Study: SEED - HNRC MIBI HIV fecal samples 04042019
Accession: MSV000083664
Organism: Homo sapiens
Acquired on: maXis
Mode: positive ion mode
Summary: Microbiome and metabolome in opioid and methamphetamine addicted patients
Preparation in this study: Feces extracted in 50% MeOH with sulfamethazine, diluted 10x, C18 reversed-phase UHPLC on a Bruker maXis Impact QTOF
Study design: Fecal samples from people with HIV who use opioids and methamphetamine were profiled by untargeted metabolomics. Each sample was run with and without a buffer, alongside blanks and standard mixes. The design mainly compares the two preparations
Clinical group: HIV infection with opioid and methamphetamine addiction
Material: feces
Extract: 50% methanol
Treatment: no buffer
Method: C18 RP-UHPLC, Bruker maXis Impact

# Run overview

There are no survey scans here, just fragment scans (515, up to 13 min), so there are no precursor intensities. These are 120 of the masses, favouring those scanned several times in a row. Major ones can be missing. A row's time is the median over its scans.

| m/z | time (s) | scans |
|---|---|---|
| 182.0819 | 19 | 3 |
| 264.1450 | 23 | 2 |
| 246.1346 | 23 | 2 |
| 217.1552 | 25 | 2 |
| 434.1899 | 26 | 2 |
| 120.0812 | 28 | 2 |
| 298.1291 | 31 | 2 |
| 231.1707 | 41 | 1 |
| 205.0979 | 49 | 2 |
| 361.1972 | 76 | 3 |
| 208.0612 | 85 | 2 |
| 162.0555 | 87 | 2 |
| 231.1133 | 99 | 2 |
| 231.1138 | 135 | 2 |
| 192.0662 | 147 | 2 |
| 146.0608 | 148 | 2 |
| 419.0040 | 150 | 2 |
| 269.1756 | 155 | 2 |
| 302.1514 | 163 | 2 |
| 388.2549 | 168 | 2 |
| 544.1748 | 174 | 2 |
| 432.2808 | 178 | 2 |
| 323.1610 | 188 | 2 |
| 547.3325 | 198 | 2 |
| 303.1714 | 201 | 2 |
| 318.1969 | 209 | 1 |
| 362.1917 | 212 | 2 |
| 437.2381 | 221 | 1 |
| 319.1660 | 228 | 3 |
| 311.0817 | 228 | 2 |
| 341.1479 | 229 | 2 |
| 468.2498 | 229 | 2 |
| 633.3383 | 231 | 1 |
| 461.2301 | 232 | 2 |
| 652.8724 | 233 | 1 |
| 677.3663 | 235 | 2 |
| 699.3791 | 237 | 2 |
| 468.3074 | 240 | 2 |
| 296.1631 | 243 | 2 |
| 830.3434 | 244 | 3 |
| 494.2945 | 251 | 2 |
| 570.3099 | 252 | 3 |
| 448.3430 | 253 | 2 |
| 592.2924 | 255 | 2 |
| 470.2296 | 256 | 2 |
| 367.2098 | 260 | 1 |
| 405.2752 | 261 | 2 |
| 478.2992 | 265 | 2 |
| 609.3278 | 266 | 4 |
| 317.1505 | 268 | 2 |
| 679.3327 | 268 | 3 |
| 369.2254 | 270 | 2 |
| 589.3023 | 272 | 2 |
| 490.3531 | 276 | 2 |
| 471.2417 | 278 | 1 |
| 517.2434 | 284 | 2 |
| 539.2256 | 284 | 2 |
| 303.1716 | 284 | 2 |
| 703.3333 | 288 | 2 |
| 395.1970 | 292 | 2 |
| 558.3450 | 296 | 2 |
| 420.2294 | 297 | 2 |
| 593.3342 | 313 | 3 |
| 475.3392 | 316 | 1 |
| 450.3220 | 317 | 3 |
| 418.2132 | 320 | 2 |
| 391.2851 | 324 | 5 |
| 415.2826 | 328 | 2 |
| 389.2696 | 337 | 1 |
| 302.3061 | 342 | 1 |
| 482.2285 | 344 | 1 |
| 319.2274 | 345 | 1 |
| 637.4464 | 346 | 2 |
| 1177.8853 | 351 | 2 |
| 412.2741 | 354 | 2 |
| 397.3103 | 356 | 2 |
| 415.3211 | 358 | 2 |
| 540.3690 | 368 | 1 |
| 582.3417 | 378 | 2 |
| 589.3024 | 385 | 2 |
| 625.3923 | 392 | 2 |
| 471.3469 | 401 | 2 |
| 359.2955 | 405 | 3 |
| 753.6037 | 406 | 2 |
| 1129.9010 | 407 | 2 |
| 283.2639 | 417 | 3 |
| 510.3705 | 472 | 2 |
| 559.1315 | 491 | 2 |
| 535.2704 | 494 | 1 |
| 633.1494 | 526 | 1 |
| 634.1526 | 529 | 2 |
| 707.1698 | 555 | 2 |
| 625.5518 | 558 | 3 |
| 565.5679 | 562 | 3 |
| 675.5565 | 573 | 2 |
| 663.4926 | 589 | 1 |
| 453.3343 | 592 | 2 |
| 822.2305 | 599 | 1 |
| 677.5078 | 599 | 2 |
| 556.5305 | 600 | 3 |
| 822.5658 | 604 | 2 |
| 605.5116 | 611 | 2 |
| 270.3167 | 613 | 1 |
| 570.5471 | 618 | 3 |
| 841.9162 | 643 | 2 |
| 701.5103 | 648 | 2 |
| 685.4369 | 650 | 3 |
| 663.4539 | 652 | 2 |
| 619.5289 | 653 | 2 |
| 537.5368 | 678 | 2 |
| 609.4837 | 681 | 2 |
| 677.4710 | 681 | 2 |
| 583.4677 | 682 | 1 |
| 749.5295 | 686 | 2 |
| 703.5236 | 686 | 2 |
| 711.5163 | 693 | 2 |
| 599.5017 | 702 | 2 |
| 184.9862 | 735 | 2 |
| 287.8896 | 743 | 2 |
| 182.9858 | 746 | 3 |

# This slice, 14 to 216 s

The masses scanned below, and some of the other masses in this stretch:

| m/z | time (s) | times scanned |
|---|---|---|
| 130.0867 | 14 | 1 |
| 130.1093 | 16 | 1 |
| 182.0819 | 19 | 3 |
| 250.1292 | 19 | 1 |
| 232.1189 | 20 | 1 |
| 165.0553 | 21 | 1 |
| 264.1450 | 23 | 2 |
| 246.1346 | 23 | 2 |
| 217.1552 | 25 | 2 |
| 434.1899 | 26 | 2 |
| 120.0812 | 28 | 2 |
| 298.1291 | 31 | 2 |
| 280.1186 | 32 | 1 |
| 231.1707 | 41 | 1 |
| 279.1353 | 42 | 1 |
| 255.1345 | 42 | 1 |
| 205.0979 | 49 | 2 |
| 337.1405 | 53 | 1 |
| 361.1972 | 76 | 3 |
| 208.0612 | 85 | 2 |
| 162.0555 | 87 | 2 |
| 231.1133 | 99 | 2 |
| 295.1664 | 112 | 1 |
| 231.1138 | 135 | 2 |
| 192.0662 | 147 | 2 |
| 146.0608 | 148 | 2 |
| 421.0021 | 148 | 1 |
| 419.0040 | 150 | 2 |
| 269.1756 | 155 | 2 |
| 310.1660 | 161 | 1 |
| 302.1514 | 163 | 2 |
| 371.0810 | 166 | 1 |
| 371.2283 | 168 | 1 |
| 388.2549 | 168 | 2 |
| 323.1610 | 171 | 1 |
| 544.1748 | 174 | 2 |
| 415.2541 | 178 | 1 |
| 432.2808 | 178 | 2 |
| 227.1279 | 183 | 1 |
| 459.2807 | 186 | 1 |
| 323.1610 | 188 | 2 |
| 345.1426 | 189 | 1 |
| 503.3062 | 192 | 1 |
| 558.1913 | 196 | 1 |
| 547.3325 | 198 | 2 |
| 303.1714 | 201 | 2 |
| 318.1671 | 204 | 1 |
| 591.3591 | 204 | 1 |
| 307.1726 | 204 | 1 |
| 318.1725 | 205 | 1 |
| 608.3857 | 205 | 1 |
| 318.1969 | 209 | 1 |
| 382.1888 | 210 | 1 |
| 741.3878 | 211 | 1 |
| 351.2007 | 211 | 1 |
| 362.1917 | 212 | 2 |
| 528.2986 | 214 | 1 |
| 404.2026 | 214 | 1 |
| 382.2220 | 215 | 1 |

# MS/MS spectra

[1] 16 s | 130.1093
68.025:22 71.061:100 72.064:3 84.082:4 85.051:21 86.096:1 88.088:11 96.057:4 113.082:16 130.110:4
C4H12N5+; most likely C4H11N5 as [M+H]+. No structure assigned. Class: Organonitrogen compounds.
Assigned peaks: 71.061 C3H7N2+ loss of CH5N3 | 88.088 C3H10N3+ loss of CH2N2 | 113.082 C4H9N4+ loss of NH3 | 130.110 precursor

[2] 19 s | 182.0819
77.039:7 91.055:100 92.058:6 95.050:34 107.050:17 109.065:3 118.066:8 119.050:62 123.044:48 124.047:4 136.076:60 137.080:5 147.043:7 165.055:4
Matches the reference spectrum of Tyrosine. Formula C9H11NO3, ion [M+H]+, structure NC(Cc1ccc(O)cc1)C(=O)O. Class: Carboxylic acids and derivatives.
Assigned peaks: 77.039 C6H5+ phenyl | 91.055 C7H7+ benzyl/tropylium | 95.050 C6H7O+ loss of C3H5NO2 | 107.050 C7H7O+ hydroxybenzyl | 109.065 C7H9O+ loss of C2H3NO2 | 118.066 C8H8N+ loss of CH2O2 + H2O | 119.050 C8H7O+ loss of CH5NO2 | 123.044 C7H7O2+ loss of C2H5NO | 136.076 C8H10NO+ tyrosine immonium | 165.055 C9H9O3+ loss of NH3

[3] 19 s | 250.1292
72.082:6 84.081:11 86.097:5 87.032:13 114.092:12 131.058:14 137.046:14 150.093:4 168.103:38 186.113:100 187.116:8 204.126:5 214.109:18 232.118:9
C10H20NO6+; most likely C10H19NO6 as [M+H]+. No structure assigned. Class: Carboxylic acids and derivatives.
Structure candidates for C10H19NO6 [M+H]+, most likely first: 0.30 CC(C)C(NCC(=O)C(O)C(O)CO)C(=O)O | 0.08 O=C(O)CCCCNCC1(O)OCC(O)C1O | 0.62 none of these
Assigned peaks: 72.082 C4H10N+ | 84.081 C5H10N+ | 86.097 C5H12N+ | 114.092 C6H12NO+ | 168.103 C9H14NO2+ | 186.113 C9H16NO3+ loss of CH2O2 + H2O | 214.109 C10H16NO4+ loss of 2 H2O | 232.118 C10H18NO5+ loss of H2O

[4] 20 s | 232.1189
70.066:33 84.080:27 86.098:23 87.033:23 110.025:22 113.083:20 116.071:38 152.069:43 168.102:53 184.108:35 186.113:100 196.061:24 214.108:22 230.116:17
Comes out with scan 3, and the two masses fit one molecule, C10H19NO6, as [M+H]+ there and [M+H-H2O]+ here. So this ion is probably C10H18NO5+.
Structure candidates for C10H17NO5 [M+H]+, most likely first: 0.10 aminoadipic-acid-C4:0, CCCC(=O)NC(CCCC(=O)O)C(=O)O | 0.09 CC(C)C(C(=O)O)N1CC(O)CC1C(=O)O | 0.81 none of these
Assigned peaks: 70.066 C4H8N+ | 84.080 C5H10N+ | 86.098 C5H12N+ | 116.071 C5H10NO2+ | 168.102 C9H14NO2+ loss of CH2O2 + H2O | 186.113 C9H16NO3+ loss of CH2O2 | 214.108 C10H16NO4+ loss of H2O

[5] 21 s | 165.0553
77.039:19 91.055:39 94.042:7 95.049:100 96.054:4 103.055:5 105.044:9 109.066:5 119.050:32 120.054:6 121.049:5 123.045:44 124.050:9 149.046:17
Comes out with scan 2, and the two masses fit one molecule, C9H11NO3, as [M+H]+ there and [M+H-NH3]+ here. So this ion is probably C9H9O3+.
Assigned peaks: 77.039 C6H5+ loss of C3H4O3 | 91.055 C7H7+ loss of C2H2O3 | 95.049 C6H7O+ loss of C3H2O2 | 103.055 C8H7+ loss of CH2O3 | 119.050 C8H7O+ loss of CH2O2 | 123.045 C7H7O2+ loss of C2H2O

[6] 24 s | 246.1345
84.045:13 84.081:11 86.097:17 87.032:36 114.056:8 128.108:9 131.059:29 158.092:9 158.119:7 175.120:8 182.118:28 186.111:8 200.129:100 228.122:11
Composition C11H20NO5+; not identified further. Class: Carboxylic acids and derivatives.
Structure candidates for C11H19NO5 [M+H]+, most likely first: 0.11 CC(C)CC(C(=O)O)N1CC(O)CC1C(=O)O | 0.89 none of these
Assigned peaks: 84.045 C4H6NO+ | 84.081 C5H10N+ | 86.097 C5H12N+ | 114.056 C5H8NO2+ | 128.108 C7H14NO+ | 158.119 C8H16NO2+ loss of C3H4O3 | 182.118 C10H16NO2+ loss of CH2O2 + H2O | 200.129 C10H18NO3+ loss of CH2O2

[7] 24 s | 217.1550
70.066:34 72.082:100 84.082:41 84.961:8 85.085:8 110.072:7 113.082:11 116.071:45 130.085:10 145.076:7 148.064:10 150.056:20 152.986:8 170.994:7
C10H21N2O3+; most likely C10H20N2O3 as [M+H]+. No structure assigned. This scan alone may not settle the call.
Assigned peaks: 70.066 C4H8N+ | 72.082 C4H10N+ | 84.082 C5H10N+ | 116.071 C5H10NO2+

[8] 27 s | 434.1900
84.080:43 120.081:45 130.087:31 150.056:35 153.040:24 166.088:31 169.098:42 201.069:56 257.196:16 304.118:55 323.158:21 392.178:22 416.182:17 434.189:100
C17H32N5O4S2+; most likely C17H31N5O4S2 as [M+H]+. No structure assigned. This scan alone may not settle the call.
Assigned peaks: 84.080 C5H10N+ | 120.081 C8H10N+ | 130.087 C6H12NO2+ | 150.056 C8H8NO2+ | 153.040 C5H13OS2+ | 166.088 C9H12NO2+ | 169.098 C8H13N2O2+ | 201.069 C8H13N2O2S+ | 323.158 C12H27N4O2S2+ | 392.178 C15H30N5O3S2+ loss of C2H2O | 416.182 C17H30N5O3S2+ loss of H2O | 434.189 precursor

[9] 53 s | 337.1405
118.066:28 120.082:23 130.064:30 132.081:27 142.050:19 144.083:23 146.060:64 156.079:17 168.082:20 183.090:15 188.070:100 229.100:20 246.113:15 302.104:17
[M+H]+ of C16H20N2O6; a weak lead is NC(Cc1cn(C2OCC(O)C(O)C2O)c2ccccc12)C(=O)O or something close to it.
Structure candidates for C16H20N2O6 [M+H]+, most likely first: 0.21 NC(Cc1cn(C2OCC(O)C(O)C2O)c2ccccc12)C(=O)O | 0.10 NC(Cc1cn(C2OC(CO)C(O)C2O)c2ccccc12)C(=O)O (in silico) | 0.69 none of these
Assigned peaks: 118.066 C8H8N+ | 120.082 C8H10N+ | 132.081 C9H10N+ | 142.050 C6H8NO3+ | 146.060 C9H8NO+ | 168.082 C12H10N+ | 183.090 C9H13NO3+• | 188.070 C11H10NO2+ | 246.113 C14H16NO3+ loss of C2H5NO3 | 302.104 C16H16NO5+ loss of H2O + NH3

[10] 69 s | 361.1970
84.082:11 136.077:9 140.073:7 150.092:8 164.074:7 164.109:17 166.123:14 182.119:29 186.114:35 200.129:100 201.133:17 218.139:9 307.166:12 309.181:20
Composition C16H29N2O7+; not identified further.
Assigned peaks: 84.082 C5H10N+ | 136.077 C8H10NO+ | 150.092 C9H12NO+ | 166.123 C10H16NO+ | 182.119 C10H16NO2+ | 186.114 C9H16NO3+ | 200.129 C10H18NO3+ | 218.139 C10H20NO4+ | 307.166 C16H23N2O4+ loss of 3 H2O

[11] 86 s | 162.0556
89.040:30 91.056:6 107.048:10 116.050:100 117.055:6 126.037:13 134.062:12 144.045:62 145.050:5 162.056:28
Composition C9H8NO2+; not identified further. Class: Quinolines and derivatives. This scan alone may not settle the call.
Assigned peaks: 116.050 C8H6N+ loss of CH2O2 | 144.045 C9H6NO+ loss of H2O | 162.056 precursor

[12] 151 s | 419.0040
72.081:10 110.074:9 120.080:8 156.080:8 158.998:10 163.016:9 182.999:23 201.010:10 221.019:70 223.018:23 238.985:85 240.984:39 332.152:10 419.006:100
Likely Sucralose, OCC1OC(OC2(CCl)OC(CCl)C(O)C2O)C(O)C(O)C1Cl or a close isomer (C12H19Cl3O8, [M+Na]+). Class: Organooxygen compounds.
Structure candidates for C12H19Cl3O8 [M+Na]+, most likely first: 0.28 Sucralose, OCC1OC(OC2(CCl)OC(CCl)C(O)C2O)C(O)C(O)C1Cl | 0.25 OC1C(CCl)OC(OC2(CCl)OC(CCl)C(O)C2O)C(O)C1O | 0.14 OCC1OC(CCl)(OC2OC(CCl)C(Cl)C(O)C2O)C(O)C1O | 0.13 OCC1(OC2OC(CCl)C(Cl)C(O)C2O)OC(CCl)C(O)C1O | 0.10 OCC1OC(OC2(CCl)OC(CO)C(Cl)C2O)C(O)C(O)C1Cl | 0.10 none of these
Assigned peaks: 201.010 C12H6ClO+ | 221.019 C6H11ClNaO5+ | 238.985 C6H10Cl2NaO4+ | 240.984 C11H7Cl2O2+ | 419.006 precursor

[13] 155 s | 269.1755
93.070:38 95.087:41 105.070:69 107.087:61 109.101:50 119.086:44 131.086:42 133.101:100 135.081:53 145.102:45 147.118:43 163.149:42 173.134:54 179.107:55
Level 3: related to the [M+H]+ ion of Burrodin, C=C1C(=O)OC2CC(C)C3C(O)CC(=O)C3(C)CC12, with +H4 (+4.0313 Da). Likely C15H24O4, observed as [M+H]+. Suggests four more hydrogens. The link is tentative.
Assigned peaks: 93.070 C7H9+ | 105.070 C8H9+ | 107.087 C8H11+ | 109.101 C8H13+ | 119.086 C9H11+ | 131.086 C10H11+ | 133.101 C10H13+ | 135.081 C9H11O+ | 145.102 C11H13+ | 147.118 C11H15+ | 163.149 C12H19+ | 173.134 C13H17+

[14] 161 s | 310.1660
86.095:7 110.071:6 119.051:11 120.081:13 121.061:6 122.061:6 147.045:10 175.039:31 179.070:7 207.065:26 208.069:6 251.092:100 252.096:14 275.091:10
[M]+ of C16H24NO5: Sinapine, COc1cc(C=CC(=O)OCC[N+](C)(C)C)cc(OC)c1O. Class: Cinnamic acids and derivatives.
Structure candidates for C16H24NO5 [M]+, most likely first: 0.95 Sinapine, COc1cc(C=CC(=O)OCC[N+](C)(C)C)cc(OC)c1O | 0.05 none of these
Assigned peaks: 120.081 C8H10N+ | 122.061 C7H8NO+ | 147.045 C9H7O2+ coumaroyl acylium | 179.070 C10H11O3+ | 207.065 C11H11O4+ | 251.092 C13H15O5+ loss of C3H9N

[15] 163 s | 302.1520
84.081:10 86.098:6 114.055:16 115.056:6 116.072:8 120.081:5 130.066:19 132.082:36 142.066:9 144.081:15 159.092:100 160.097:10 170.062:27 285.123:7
Likely trp-pro, NC(Cc1c[nH]c2ccccc12)C(=O)N1CCCC1C(=O)O or a close isomer (C16H19N3O3, [M+H]+). Class: Carboxylic acids and derivatives.
Assigned peaks: 84.081 C5H10N+ | 86.098 C5H12N+ | 114.055 C5H8NO2+ | 116.072 C5H10NO2+ | 120.081 C8H10N+ | 130.066 C9H8N+ | 132.082 C9H10N+ | 142.066 C10H8N+ | 144.081 C10H10N+ | 159.092 C10H11N2+

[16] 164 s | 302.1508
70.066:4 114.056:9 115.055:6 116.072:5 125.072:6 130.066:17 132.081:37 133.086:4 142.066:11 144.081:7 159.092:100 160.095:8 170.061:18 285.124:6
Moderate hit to trp-pro, NC(Cc1c[nH]c2ccccc12)C(=O)N1CCCC1C(=O)O; C16H19N3O3 as [M+H]+. The formula is firmer than the structure. Compound class: Carboxylic acids and derivatives.
Assigned peaks: 132.081 C9H10N+ | 144.081 C10H10N+ | 159.092 C10H11N2+ | 170.061 C11H8NO+ | 285.124 C16H17N2O3+ loss of NH3

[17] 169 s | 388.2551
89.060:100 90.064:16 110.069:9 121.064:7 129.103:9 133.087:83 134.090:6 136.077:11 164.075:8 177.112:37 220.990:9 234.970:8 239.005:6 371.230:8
[M+NH4]+ of C16H34O9, probably Octaethylene glycol, OCCOCCOCCOCCOCCOCCOCCOCCO. Class: Organooxygen compounds.
Structure candidates for C16H34O9 [M+NH4]+, most likely first: 0.86 Octaethylene glycol, OCCOCCOCCOCCOCCOCCOCCOCCO | 0.14 none of these
Assigned peaks: 89.060 C4H9O2+ | 133.087 C6H13O3+ | 177.112 C8H17O4+ | 371.230 C16H35O9+ loss of NH3

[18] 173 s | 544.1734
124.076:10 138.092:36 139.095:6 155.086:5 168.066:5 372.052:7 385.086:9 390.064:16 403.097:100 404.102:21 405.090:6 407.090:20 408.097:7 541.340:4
Fragments with one fitting formula: 138.092 C8H12NO+, 124.076 C7H10NO+. No confident formula. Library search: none.

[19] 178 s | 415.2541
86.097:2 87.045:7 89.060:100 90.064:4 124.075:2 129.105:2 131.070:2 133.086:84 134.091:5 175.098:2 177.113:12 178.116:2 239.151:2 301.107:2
Level 3: C18H38O10 | [M+H]+ | Nonaethylene glycol or isomer | O(CCOCCOCCOCCO)CCOCCOCCOCCOCCO. (Organooxygen compounds).
Assigned peaks: 87.045 C4H7O2+ | 89.060 C4H9O2+ | 133.086 C6H13O3+ | 177.113 C8H17O4+ | 239.151 C10H23O6+

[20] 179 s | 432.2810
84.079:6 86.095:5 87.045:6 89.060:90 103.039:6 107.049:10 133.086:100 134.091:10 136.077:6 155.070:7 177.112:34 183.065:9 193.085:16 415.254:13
Appears at about the same time as scan 19, and together they fit one molecule, C18H38O10, as [M+H]+ there and [M+NH4]+ here. [M+NH4]+ of C18H38O10, probably Nonaethylene glycol, OCCOCCOCCOCCOCCOCCOCCOCCOCCO. Class: Organooxygen compounds.
Structure candidates for C18H38O10 [M+NH4]+, most likely first: 0.83 Nonaethylene glycol, OCCOCCOCCOCCOCCOCCOCCOCCOCCO | 0.17 none of these
Assigned peaks: 87.045 C4H7O2+ | 89.060 C4H9O2+ | 103.039 C4H7O3+ | 107.049 C7H7O+ | 133.086 C6H13O3+ | 155.070 C8H11O3+ | 177.112 C8H17O4+ | 183.065 C9H11O4+ | 415.254 C18H39O10+ loss of NH3

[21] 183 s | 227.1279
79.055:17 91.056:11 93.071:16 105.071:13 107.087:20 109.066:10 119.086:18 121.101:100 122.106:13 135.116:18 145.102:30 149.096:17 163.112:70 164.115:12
C12H19O4+; most likely C12H18O4 as [M+H]+. No structure assigned.
Structure candidates for C12H18O4 [M+H]+, most likely first: 0.16 12-hydroxyjasmonic acid, O=C(O)CC1CCC(=O)C1CC=CCCO | 0.10 5-[4-(5-oxooxolan-2-yl)butyl]oxolan-2-one, O=C1CCC(CCCCC2CCC(=O)O2)O1 | 0.03 3-(2-oxo-1-oxaspiro[4.5]decan-4-yl)propanoic acid, O=C(O)CCC1CC(=O)OC12CCCCC2 | 0.71 none of these
Assigned peaks: 79.055 C6H7+ | 91.056 C7H7+ | 93.071 C7H9+ | 105.071 C8H9+ | 107.087 C8H11+ | 109.066 C7H9O+ | 119.086 C9H11+ | 121.101 C9H13+ | 145.102 C11H13+ | 149.096 C10H13O+ loss of C2H6O3 | 163.112 C11H15O+ loss of CH2O2 + H2O

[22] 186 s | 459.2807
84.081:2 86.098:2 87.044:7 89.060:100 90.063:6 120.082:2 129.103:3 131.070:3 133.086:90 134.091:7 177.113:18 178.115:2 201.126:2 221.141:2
Level 3: C20H42O11 | [M+H]+ | decaethylene glycol or isomer | OCCOCCOCCOCCOCCOCCOCCOCCOCCOCCO. Belongs to Organic oxygen compounds > Organooxygen compounds.
Assigned peaks: 87.044 C4H7O2+ | 89.060 C4H9O2+ | 131.070 C6H11O3+ | 133.086 C6H13O3+ | 177.113 C8H17O4+

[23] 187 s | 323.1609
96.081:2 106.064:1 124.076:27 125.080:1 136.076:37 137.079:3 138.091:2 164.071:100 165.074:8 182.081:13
Ion formula probably C16H23N2O5+.
Assigned peaks: 124.076 C7H10NO+ | 136.076 C8H10NO+ | 164.071 C9H10NO2+ | 182.081 C9H12NO3+

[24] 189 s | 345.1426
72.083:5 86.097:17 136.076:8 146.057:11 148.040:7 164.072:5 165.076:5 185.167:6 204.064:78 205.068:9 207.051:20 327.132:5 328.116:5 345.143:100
Composition C16H22N2NaO5+; not identified further. Another ion of the same compound would help confirm this.
Assigned peaks: 86.097 C5H12N+ | 136.076 C8H10NO+ | 146.057 C7H9NNaO+ | 148.040 C8H6NO2+ | 164.072 C9H10NO2+ | 165.076 C6H13O5+ | 204.064 C9H11NNaO3+ | 207.051 C8H10NNaO4+• | 327.132 C16H20N2NaO4+ loss of H2O | 328.116 C16H19NNaO5+ loss of NH3 | 345.143 precursor

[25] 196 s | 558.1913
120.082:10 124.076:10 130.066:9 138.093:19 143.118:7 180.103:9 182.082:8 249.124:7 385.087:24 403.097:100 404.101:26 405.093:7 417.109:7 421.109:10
Fragments with one fitting formula: 138.093 C8H12NO+, 130.066 C9H8N+, 124.076 C7H10NO+, 120.082 C8H10N+. No confident formula. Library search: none.

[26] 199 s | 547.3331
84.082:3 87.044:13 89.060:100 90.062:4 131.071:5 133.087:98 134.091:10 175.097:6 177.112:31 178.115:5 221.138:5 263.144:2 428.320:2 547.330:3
[M+H]+ of C24H50O13; best candidate, uncertain: dodecaethylene glycol, OCCOCCOCCOCCOCCOCCOCCOCCOCCOCCOCCOCCO. Class: Organooxygen compounds.
Structure candidates for C24H50O13 [M+H]+, most likely first: 0.68 dodecaethylene glycol, OCCOCCOCCOCCOCCOCCOCCOCCOCCOCCOCCOCCO | 0.32 none of these
Assigned peaks: 87.044 C4H7O2+ | 89.060 C4H9O2+ | 131.071 C6H11O3+ | 133.087 C6H13O3+ | 175.097 C8H15O4+ | 177.112 C8H17O4+ | 547.330 precursor

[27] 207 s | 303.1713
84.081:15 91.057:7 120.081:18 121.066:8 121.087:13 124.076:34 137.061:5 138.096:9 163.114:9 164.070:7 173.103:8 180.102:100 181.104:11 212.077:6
Ion formula probably C17H23N2O3+.
Assigned peaks: 84.081 C5H10N+ | 120.081 C8H10N+ | 121.066 C8H9O+ | 124.076 C7H10NO+ | 164.070 C9H10NO2+ | 180.102 C10H14NO2+

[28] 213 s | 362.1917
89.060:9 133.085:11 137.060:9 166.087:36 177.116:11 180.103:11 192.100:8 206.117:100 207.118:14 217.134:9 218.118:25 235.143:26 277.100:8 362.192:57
Fragments with one fitting formula: 166.087 C9H12NO2+, 89.060 C4H9O2+. No confident formula. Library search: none.

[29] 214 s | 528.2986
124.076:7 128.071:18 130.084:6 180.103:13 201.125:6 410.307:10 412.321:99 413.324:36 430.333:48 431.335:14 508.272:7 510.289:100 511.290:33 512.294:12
C27H46NO7S+; most likely C27H45NO7S as [M+H]+. No structure assigned. Class: Steroids and steroid derivatives.
Assigned peaks: 124.076 C7H10NO+ | 128.071 C6H10NO2+ | 180.103 C10H14NO2+ | 430.333 C27H44NO3+ loss of H2O4S | 510.289 C27H44NO6S+ loss of H2O

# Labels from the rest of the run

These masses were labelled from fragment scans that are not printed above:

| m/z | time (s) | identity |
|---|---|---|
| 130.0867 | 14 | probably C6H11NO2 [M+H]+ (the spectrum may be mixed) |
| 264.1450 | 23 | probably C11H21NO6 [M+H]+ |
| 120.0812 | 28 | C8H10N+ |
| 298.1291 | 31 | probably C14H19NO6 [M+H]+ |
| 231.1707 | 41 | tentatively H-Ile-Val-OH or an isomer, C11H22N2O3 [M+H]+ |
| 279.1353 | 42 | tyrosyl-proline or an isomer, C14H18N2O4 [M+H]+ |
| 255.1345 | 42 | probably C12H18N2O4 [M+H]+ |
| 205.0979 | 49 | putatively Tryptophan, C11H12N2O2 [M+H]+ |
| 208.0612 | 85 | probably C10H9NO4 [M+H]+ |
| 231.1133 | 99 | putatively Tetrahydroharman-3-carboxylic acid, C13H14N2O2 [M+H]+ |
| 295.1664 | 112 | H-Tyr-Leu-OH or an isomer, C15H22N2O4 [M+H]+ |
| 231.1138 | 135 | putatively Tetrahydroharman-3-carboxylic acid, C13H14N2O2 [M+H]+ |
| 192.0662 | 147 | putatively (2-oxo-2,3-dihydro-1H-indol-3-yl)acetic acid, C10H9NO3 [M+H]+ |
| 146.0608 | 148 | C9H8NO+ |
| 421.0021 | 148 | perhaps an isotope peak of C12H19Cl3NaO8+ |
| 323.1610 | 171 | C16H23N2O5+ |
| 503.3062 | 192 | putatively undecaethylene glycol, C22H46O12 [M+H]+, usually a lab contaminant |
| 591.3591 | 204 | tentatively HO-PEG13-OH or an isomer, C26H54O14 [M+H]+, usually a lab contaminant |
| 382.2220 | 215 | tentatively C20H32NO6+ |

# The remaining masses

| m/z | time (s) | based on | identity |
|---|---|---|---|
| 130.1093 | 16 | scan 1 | probably C4H11N5 [M+H]+ |
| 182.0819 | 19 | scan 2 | putatively Tyrosine, C9H11NO3 [M+H]+ |
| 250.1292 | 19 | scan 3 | probably C10H19NO6 [M+H]+ |
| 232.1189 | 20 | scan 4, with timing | probably [M+H-H2O]+ of the molecule that gives 250.1292 (C10H19NO6) |
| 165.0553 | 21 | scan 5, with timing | probably [M+H-NH3]+ of the molecule that gives 182.0819 (putatively Tyrosine) |
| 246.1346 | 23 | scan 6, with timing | probably [M+H-H2O]+ of the molecule that gives 264.1450 (C11H21NO6) |
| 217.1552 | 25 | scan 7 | probably C10H20N2O3 [M+H]+ |
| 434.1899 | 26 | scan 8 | probably C17H31N5O4S2 [M+H]+ |
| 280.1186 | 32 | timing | probably [M+H-H2O]+ of the molecule that gives 298.1291 (C14H19NO6) |
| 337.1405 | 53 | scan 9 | tentatively NC(Cc1cn(C2OCC(O)C(O)C2O)c2ccccc12)C(=O)O or an isomer, C16H20N2O6 [M+H]+ |
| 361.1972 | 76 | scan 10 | C16H29N2O7+ |
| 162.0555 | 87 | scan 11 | probably C9H8NO2+ |
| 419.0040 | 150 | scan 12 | likely Sucralose or an isomer, C12H19Cl3O8 [M+Na]+ |
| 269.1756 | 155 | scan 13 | probably C15H24O4 [M+H]+ |
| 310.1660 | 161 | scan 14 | Sinapine, C16H24NO5 [M]+ |
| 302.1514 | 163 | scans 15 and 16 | likely trp-pro or an isomer, C16H19N3O3 [M+H]+ |
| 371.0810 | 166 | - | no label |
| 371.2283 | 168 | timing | probably [M+H]+ of the molecule that gives 388.2549 (likely Octaethylene glycol), usually a lab contaminant |
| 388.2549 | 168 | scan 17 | likely Octaethylene glycol, C16H34O9 [M+NH4]+, usually a lab contaminant |
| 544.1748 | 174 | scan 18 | no label |
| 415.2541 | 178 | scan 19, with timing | probably [M+H]+ of the molecule that gives 432.2808 (likely Nonaethylene glycol), usually a lab contaminant |
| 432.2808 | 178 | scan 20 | likely Nonaethylene glycol, C18H38O10 [M+NH4]+, usually a lab contaminant |
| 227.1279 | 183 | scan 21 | probably C12H18O4 [M+H]+ |
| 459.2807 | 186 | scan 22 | tentatively decaethylene glycol or an isomer, C20H42O11 [M+H]+, usually a lab contaminant |
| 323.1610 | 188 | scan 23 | tentatively C16H23N2O5+ |
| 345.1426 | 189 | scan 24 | probably C16H22N2NaO5+ |
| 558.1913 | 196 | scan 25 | no label |
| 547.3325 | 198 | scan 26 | tentatively dodecaethylene glycol, C24H50O13 [M+H]+, usually a lab contaminant |
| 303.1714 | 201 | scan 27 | tentatively C17H23N2O3+ |
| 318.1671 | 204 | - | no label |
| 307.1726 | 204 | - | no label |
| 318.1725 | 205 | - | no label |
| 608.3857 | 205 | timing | probably [M+NH4]+ of the molecule that gives 591.3591 (tentatively HO-PEG13-OH or an isomer), usually a lab contaminant |
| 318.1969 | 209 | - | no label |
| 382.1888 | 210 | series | likely an ethoxylated polymer, one of a series with steps of C2H4O |
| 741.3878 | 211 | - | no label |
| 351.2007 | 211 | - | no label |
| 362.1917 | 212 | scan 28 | no label |
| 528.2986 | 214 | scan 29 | probably C27H45NO7S [M+H]+ |
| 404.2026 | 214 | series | likely an ethoxylated polymer, one of a series with steps of C2H4O |

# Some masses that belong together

- At 19 s, 2 masses probably come from one molecule, putatively Tyrosine (C9H11NO3): 182.0819 [M+H]+ and 165.0553 [M+H-NH3]+.
- At 19 s, 2 masses probably come from one molecule, C10H19NO6: 250.1292 [M+H]+ and 232.1189 [M+H-H2O]+.
- At 23 s, 2 masses probably come from one molecule, C11H21NO6: 264.1450 [M+H]+ and 246.1346 [M+H-H2O]+.
- At 31 s, 2 masses probably come from one molecule, C14H19NO6: 298.1291 [M+H]+ and 280.1186 [M+H-H2O]+.
- At 168 s, 2 masses probably come from one molecule, likely Octaethylene glycol (C16H34O9), usually a lab contaminant: 388.2549 [M+NH4]+ and 371.2283 [M+H]+.
- At 178 s, 2 masses probably come from one molecule, likely Nonaethylene glycol (C18H38O10), usually a lab contaminant: 432.2808 [M+NH4]+ and 415.2541 [M+H]+.
- At 204 s, 2 masses probably come from one molecule, tentatively HO-PEG13-OH or an isomer (C26H54O14), usually a lab contaminant: 591.3591 [M+H]+ and 608.3857 [M+NH4]+.